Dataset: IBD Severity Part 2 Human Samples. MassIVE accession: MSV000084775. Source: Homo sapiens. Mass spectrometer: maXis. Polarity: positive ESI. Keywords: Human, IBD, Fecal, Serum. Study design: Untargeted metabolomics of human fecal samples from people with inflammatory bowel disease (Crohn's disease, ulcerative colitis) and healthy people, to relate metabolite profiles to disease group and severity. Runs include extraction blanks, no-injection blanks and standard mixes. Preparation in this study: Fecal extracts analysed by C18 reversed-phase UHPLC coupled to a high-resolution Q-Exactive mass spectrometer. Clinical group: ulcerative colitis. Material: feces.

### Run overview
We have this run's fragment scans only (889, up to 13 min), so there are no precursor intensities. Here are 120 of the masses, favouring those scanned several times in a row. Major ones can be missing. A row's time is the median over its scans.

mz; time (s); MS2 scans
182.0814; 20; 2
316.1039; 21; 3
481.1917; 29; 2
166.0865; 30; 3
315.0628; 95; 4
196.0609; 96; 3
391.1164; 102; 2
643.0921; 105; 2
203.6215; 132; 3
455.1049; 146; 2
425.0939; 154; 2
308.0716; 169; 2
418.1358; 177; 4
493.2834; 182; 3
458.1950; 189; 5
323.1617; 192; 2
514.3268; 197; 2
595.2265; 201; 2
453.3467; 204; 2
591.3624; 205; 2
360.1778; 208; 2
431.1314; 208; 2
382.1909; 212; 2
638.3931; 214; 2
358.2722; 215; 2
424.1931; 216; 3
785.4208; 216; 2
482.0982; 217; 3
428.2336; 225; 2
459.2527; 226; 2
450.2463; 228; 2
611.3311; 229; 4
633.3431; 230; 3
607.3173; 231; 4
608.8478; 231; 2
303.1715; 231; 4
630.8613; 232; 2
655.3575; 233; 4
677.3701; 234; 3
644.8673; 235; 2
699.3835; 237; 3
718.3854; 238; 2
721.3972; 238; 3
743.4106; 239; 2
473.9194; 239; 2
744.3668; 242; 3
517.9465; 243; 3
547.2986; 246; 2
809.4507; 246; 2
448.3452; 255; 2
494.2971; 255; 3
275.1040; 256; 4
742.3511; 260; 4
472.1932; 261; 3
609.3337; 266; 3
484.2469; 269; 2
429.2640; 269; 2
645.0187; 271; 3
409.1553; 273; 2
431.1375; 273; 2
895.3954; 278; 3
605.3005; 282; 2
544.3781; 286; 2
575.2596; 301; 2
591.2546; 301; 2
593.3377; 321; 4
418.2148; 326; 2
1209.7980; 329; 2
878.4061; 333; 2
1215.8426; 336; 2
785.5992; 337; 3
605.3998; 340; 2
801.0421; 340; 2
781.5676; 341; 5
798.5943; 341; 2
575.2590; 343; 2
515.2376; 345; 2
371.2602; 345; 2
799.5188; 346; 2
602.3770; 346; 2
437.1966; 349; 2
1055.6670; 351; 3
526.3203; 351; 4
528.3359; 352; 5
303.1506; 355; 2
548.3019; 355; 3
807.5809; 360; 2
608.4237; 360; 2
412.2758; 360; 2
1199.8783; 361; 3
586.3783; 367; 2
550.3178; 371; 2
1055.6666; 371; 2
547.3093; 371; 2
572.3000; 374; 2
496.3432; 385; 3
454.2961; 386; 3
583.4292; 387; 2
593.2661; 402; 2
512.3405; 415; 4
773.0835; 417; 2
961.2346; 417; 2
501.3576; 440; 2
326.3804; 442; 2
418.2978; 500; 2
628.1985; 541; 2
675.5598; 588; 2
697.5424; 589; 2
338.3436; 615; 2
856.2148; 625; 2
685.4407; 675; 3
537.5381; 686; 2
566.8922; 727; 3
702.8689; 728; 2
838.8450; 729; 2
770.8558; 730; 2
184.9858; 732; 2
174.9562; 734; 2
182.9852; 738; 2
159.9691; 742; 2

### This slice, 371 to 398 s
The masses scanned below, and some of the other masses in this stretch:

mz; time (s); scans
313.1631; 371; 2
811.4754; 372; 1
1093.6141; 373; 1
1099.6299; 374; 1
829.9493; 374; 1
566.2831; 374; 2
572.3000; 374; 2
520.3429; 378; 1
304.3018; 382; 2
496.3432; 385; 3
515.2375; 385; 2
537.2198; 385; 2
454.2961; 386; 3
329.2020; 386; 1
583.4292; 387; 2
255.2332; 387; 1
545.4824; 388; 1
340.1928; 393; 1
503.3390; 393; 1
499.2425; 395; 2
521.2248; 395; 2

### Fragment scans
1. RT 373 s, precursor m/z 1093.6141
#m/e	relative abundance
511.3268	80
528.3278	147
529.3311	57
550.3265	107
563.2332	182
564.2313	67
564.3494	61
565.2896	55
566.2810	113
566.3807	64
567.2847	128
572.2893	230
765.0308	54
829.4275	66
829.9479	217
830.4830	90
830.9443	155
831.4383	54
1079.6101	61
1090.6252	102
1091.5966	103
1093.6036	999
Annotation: Tentative composition C62H90KN2O12+. Another ion of the same compound would help confirm this. Some main peaks are unassigned, so the spectrum may be mixed.

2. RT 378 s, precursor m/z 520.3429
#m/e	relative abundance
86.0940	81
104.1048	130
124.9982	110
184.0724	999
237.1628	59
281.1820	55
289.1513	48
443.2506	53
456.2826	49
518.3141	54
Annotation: Likely formula C26H50NO7P ([M+H]+, ion C26H51NO7P+).
Peaks: 124.9982 C2H6O4P+; 184.0724 C5H15NO4P+; 237.1628 C18H21+; 443.2506 C23H40O6P+; 456.2826 C24H43NO5P+

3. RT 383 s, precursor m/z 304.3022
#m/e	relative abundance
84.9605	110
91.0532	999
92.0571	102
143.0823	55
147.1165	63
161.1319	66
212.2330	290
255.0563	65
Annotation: Likely Benzododecinium, CCCCCCCCCCCC[N+](C)(C)Cc1ccccc1 or a close isomer (C21H38N, [M]+). This scan alone may not settle the call.
Peaks: 91.0532 C7H7+; 147.1165 C11H15+; 161.1319 C12H17+

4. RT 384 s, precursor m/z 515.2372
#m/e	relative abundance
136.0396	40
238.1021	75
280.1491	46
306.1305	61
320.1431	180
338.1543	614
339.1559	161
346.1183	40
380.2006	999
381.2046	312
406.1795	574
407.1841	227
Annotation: Likely formula C31H31FN2O4 ([M+H]+, ion C31H32FN2O4+).
Ranked candidates for C31H31FN2O4 [M+H]+: 16% CC(C)c1c(C(=O)Nc2ccc(O)cc2)c(-c2ccccc2)c(-c2ccc(F)cc2)n1CCCCC(=O)O (in silico); 84% something else
Peaks: 238.1021 C16H13FN+; 280.1491 C19H19FN+; 338.1543 C21H21FNO2+

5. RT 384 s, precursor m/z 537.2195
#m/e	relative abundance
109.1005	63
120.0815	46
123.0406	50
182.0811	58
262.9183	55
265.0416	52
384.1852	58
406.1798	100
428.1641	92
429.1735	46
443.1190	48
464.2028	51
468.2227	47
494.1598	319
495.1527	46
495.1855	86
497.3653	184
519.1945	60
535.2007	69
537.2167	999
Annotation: Comes out with scan 4, and together they fit one molecule, C31H31FN2O4, as [M+H]+ there and [M+Na]+ here. So this ion is probably C31H31FN2NaO4+.
Peaks: 109.1005 C8H13+; 120.0815 C5H11FNO+; 123.0406 C5H8NaO2+; 494.1598 C28H24FN2NaO4+•; 537.2167 C31H31FN2NaO4+ precursor

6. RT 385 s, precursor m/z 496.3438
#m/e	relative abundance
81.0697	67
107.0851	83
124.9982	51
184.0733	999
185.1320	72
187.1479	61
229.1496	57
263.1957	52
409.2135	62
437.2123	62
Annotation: Tentative composition C24H51NO7P+.
Peaks: 81.0697 C6H9+; 107.0851 C8H11+; 124.9982 C2H6O4P+; 185.1320 C14H17+; 187.1479 C14H19+

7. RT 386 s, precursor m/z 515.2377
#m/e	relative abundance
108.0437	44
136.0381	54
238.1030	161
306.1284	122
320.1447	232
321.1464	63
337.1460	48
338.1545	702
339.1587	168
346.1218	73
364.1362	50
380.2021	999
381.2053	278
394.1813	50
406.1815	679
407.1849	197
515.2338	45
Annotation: Likely formula C31H31FN2O4 ([M+H]+, ion C31H32FN2O4+).
Ranked candidates for C31H31FN2O4 [M+H]+: 16% CC(C)c1c(C(=O)Nc2ccc(O)cc2)c(-c2ccccc2)c(-c2ccc(F)cc2)n1CCCCC(=O)O (in silico); 84% something else
Peaks: 108.0437 C6H6NO+; 136.0381 C7H6NO2+; 306.1284 C20H17FNO+; 320.1447 C21H19FNO+; 338.1545 C21H21FNO2+; 346.1218 C22H17FNO2+; 380.2021 C24H27FNO2+; 515.2338 C31H32FN2O4+ precursor

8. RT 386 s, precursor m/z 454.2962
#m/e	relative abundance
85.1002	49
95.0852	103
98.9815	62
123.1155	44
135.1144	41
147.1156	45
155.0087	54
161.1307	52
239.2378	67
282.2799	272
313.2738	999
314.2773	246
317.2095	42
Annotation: Fragments are those of a lysophosphatidylethanolamine. Mass fits LPE 16:0, C21H44NO7P, as [M+H]+.
Peaks: 85.1002 C6H13+; 95.0852 C7H11+; 123.1155 C9H15+; 147.1156 C11H15+; 155.0087 C3H8O5P+; 161.1307 C12H17+; 313.2738 C19H37O3+; 317.2095 C20H29O3+

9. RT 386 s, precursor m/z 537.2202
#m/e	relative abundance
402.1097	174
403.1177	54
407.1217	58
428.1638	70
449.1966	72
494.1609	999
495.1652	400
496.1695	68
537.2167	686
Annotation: Elutes with scan 4, and the two masses fit one molecule, C31H31FN2O4, as [M+H]+ there and [M+Na]+ here. So this ion is probably C31H31FN2NaO4+.
Peaks: 407.1217 C25H20NaO4+; 494.1609 C28H24FN2NaO4+•; 537.2167 C31H31FN2NaO4+ precursor

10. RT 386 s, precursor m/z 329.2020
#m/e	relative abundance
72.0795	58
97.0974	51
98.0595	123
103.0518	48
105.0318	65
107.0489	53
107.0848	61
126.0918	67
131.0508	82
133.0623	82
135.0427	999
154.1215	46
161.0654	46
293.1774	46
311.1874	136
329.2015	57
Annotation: Losses from the precursor: H2O to 311.1874. Small ions: 107.0848 C8H11+, 107.0489 C7H7O+, 72.0795 C4H10N+. Ranked ion formulas (unconfirmed): C15H29N4O2S+, score 0.30. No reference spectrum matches.

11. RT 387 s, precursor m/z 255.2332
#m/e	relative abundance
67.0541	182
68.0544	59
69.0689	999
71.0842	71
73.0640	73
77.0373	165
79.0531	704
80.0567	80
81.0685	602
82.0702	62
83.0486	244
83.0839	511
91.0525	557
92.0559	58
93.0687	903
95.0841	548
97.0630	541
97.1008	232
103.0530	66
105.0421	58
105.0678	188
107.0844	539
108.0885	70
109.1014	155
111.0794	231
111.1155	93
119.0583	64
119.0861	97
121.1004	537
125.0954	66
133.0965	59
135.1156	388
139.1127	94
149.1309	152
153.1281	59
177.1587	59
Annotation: Composition C16H31O2+; not identified further.
Peaks: 67.0541 C5H7+; 69.0689 C5H9+; 71.0842 C5H11+; 73.0640 C4H9O+; 77.0373 C6H5+; 79.0531 C6H7+; 81.0685 C6H9+; 83.0486 C5H7O+; 83.0839 C6H11+; 93.0687 C7H9+; 95.0841 C7H11+; 97.1008 C7H13+; 107.0844 C8H11+; 109.1014 C8H13+; 111.0794 C7H11O+; 111.1155 C8H15+; 121.1004 C9H13+; 125.0954 C8H13O+; 135.1156 C10H15+

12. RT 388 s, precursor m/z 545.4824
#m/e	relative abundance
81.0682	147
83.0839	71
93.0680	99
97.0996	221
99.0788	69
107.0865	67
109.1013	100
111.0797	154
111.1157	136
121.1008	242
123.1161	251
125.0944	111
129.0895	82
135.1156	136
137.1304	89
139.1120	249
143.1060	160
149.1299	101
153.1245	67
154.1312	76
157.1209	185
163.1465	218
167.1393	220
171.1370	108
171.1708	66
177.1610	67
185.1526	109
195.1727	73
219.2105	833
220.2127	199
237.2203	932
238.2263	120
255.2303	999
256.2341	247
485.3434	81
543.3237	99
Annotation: Composition C32H65O6+; not identified further.
Peaks: 97.0996 C7H13+; 99.0788 C6H11O+; 109.1013 C8H13+; 111.0797 C7H11O+; 111.1157 C8H15+; 121.1008 C9H13+; 123.1161 C9H15+; 125.0944 C8H13O+; 129.0895 C7H13O2+; 135.1156 C10H15+; 139.1120 C9H15O+; 143.1060 C8H15O2+; 157.1209 C9H17O2+; 163.1465 C12H19+; 171.1370 C10H19O2+; 185.1526 C11H21O2+; 195.1727 C13H23O+; 219.2105 C16H27+; 237.2203 C16H29O+; 255.2303 C16H31O2+

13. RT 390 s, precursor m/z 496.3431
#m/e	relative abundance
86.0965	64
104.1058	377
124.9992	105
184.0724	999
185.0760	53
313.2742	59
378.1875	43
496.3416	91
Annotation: Fragments are those of a lysophosphatidylcholine. Mass fits LPC 16:0, C24H50NO7P, as [M+H]+. The spectrum gives chain length, not branching or attachment site.
Peaks: 86.0965 C5H12N+; 104.1058 C5H14NO+; 124.9992 C2H6O4P+; 184.0724 C5H15NO4P+; 496.3416 C24H51NO7P+ precursor

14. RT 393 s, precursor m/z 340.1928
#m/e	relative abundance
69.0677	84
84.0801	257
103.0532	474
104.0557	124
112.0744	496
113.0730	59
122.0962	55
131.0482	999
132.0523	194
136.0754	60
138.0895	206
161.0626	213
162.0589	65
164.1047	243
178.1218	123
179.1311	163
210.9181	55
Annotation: Composition C21H26NO3+; not identified further. Likely class: Benzodioxoles.
Peaks: 84.0801 C5H10N+; 103.0532 C8H7+; 112.0744 C6H10NO+; 122.0962 C8H12N+; 131.0482 C9H7O+; 136.0754 C8H10NO+; 138.0895 C8H12NO+; 178.1218 C11H16NO+

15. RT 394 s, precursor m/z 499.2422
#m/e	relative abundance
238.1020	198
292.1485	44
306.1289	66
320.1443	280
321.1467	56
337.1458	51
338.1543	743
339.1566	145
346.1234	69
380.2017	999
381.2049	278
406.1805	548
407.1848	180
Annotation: Likely CC(C)c1c(C(=O)Nc2ccccc2)c(-c2ccccc2)c(-c2ccc(F)cc2)n1CCCCC(=O)O (C31H31FN2O3, [M+H]+).
Ranked candidates for C31H31FN2O3 [M+H]+: 74% CC(C)c1c(C(=O)Nc2ccccc2)c(-c2ccccc2)c(-c2ccc(F)cc2)n1CCCCC(=O)O; 26% something else
Peaks: 238.1020 C16H13FN+; 292.1485 C20H19FN+; 306.1289 C20H17FNO+; 320.1443 C21H19FNO+; 338.1543 C21H21FNO2+; 346.1234 C22H17FNO2+; 380.2017 C24H27FNO2+

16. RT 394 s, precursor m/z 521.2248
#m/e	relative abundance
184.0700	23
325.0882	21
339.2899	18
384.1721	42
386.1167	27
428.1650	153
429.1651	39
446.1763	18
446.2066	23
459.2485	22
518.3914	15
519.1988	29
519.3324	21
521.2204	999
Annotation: Elutes with scan 15, and the two masses fit one molecule, C31H31FN2O3, as [M+H]+ there and [M+Na]+ here. Tentatively CC(C)c1c(C(=O)Nc2ccccc2)c(-c2ccccc2)c(-c2ccc(F)cc2)n1CCCCC(=O)O (C31H31FN2O3, [M+Na]+). Another ion of the same compound would help confirm this.
Peaks: 325.0882 C22H12FNO+•; 386.1167 C24H17FNO3+; 428.1650 C27H23FNO3+ (C4H8NNa lost); 429.1651 C31H22FO+; 521.2204 C31H31FN2NaO3+ precursor

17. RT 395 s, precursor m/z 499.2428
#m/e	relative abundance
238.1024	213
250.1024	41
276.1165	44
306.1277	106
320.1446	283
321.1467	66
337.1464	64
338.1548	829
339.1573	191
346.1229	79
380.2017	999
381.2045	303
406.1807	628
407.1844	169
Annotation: Likely CC(C)c1c(C(=O)Nc2ccccc2)c(-c2ccccc2)c(-c2ccc(F)cc2)n1CCCCC(=O)O (C31H31FN2O3, [M+H]+). Likely class: Pyrroles.
Ranked candidates for C31H31FN2O3 [M+H]+: 74% CC(C)c1c(C(=O)Nc2ccccc2)c(-c2ccccc2)c(-c2ccc(F)cc2)n1CCCCC(=O)O; 26% something else
Peaks: 238.1024 C16H13FN+; 250.1024 C17H13FN+; 276.1165 C19H15FN+; 320.1446 C21H19FNO+; 338.1548 C21H21FNO2+; 346.1229 C22H17FNO2+; 380.2017 C24H27FNO2+; 406.1807 C25H25FNO3+ (C6H7N lost)

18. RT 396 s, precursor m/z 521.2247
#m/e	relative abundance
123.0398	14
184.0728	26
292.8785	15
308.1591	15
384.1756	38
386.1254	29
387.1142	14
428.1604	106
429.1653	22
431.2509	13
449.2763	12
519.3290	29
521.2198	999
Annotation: Elutes with scan 15, and the two masses fit one molecule, C31H31FN2O3, as [M+H]+ there and [M+Na]+ here. Tentatively CC(C)c1c(C(=O)Nc2ccccc2)c(-c2ccccc2)c(-c2ccc(F)cc2)n1CCCCC(=O)O (C31H31FN2O3, [M+Na]+). Another ion of the same compound would help confirm this.
Peaks: 123.0398 C5H8NaO2+; 308.1591 C18H23NNaO2+; 384.1756 C26H23FNO+; 521.2198 C31H31FN2NaO3+ precursor

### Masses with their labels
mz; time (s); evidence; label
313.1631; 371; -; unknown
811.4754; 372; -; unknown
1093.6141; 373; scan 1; tentatively C62H90KN2O12+ (the spectrum may be mixed)
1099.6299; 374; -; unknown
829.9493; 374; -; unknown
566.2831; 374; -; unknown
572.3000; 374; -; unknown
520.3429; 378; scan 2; probably C26H50NO7P [M+H]+
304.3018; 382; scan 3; likely Benzododecinium or an isomer, C21H38N [M]+, usually a lab contaminant
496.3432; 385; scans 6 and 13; LPC 16:0, C24H50NO7P [M+H]+
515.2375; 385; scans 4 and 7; probably C31H31FN2O4 [M+H]+
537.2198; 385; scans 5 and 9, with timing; probably [M+Na]+ of the molecule that gives 515.2375 (C31H31FN2O4)
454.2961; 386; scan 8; LPE 16:0, C21H44NO7P [M+H]+
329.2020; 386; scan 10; unknown
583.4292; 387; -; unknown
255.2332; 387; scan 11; C16H31O2+
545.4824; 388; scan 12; C32H65O6+
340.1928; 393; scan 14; C21H26NO3+
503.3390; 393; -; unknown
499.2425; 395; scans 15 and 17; likely CC(C)c1c(C(=O)Nc2ccccc2)c(-c2ccccc2)c(-c2ccc(F)cc2)n1CCCCC(=O)O, C31H31FN2O3 [M+H]+
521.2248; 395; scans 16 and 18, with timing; probably [M+Na]+ of the molecule that gives 499.2425 (C31H31FN2O3)

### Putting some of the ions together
- At 385 s, 2 masses probably come from one molecule, C31H31FN2O4: 515.2375 [M+H]+ and 537.2198 [M+Na]+.
- At 395 s, 2 masses probably come from one molecule, likely CC(C)c1c(C(=O)Nc2ccccc2)c(-c2ccccc2)c(-c2ccc(F)cc2)n1CCCCC(=O)O (C31H31FN2O3): 499.2425 [M+H]+ and 521.2248 [M+Na]+.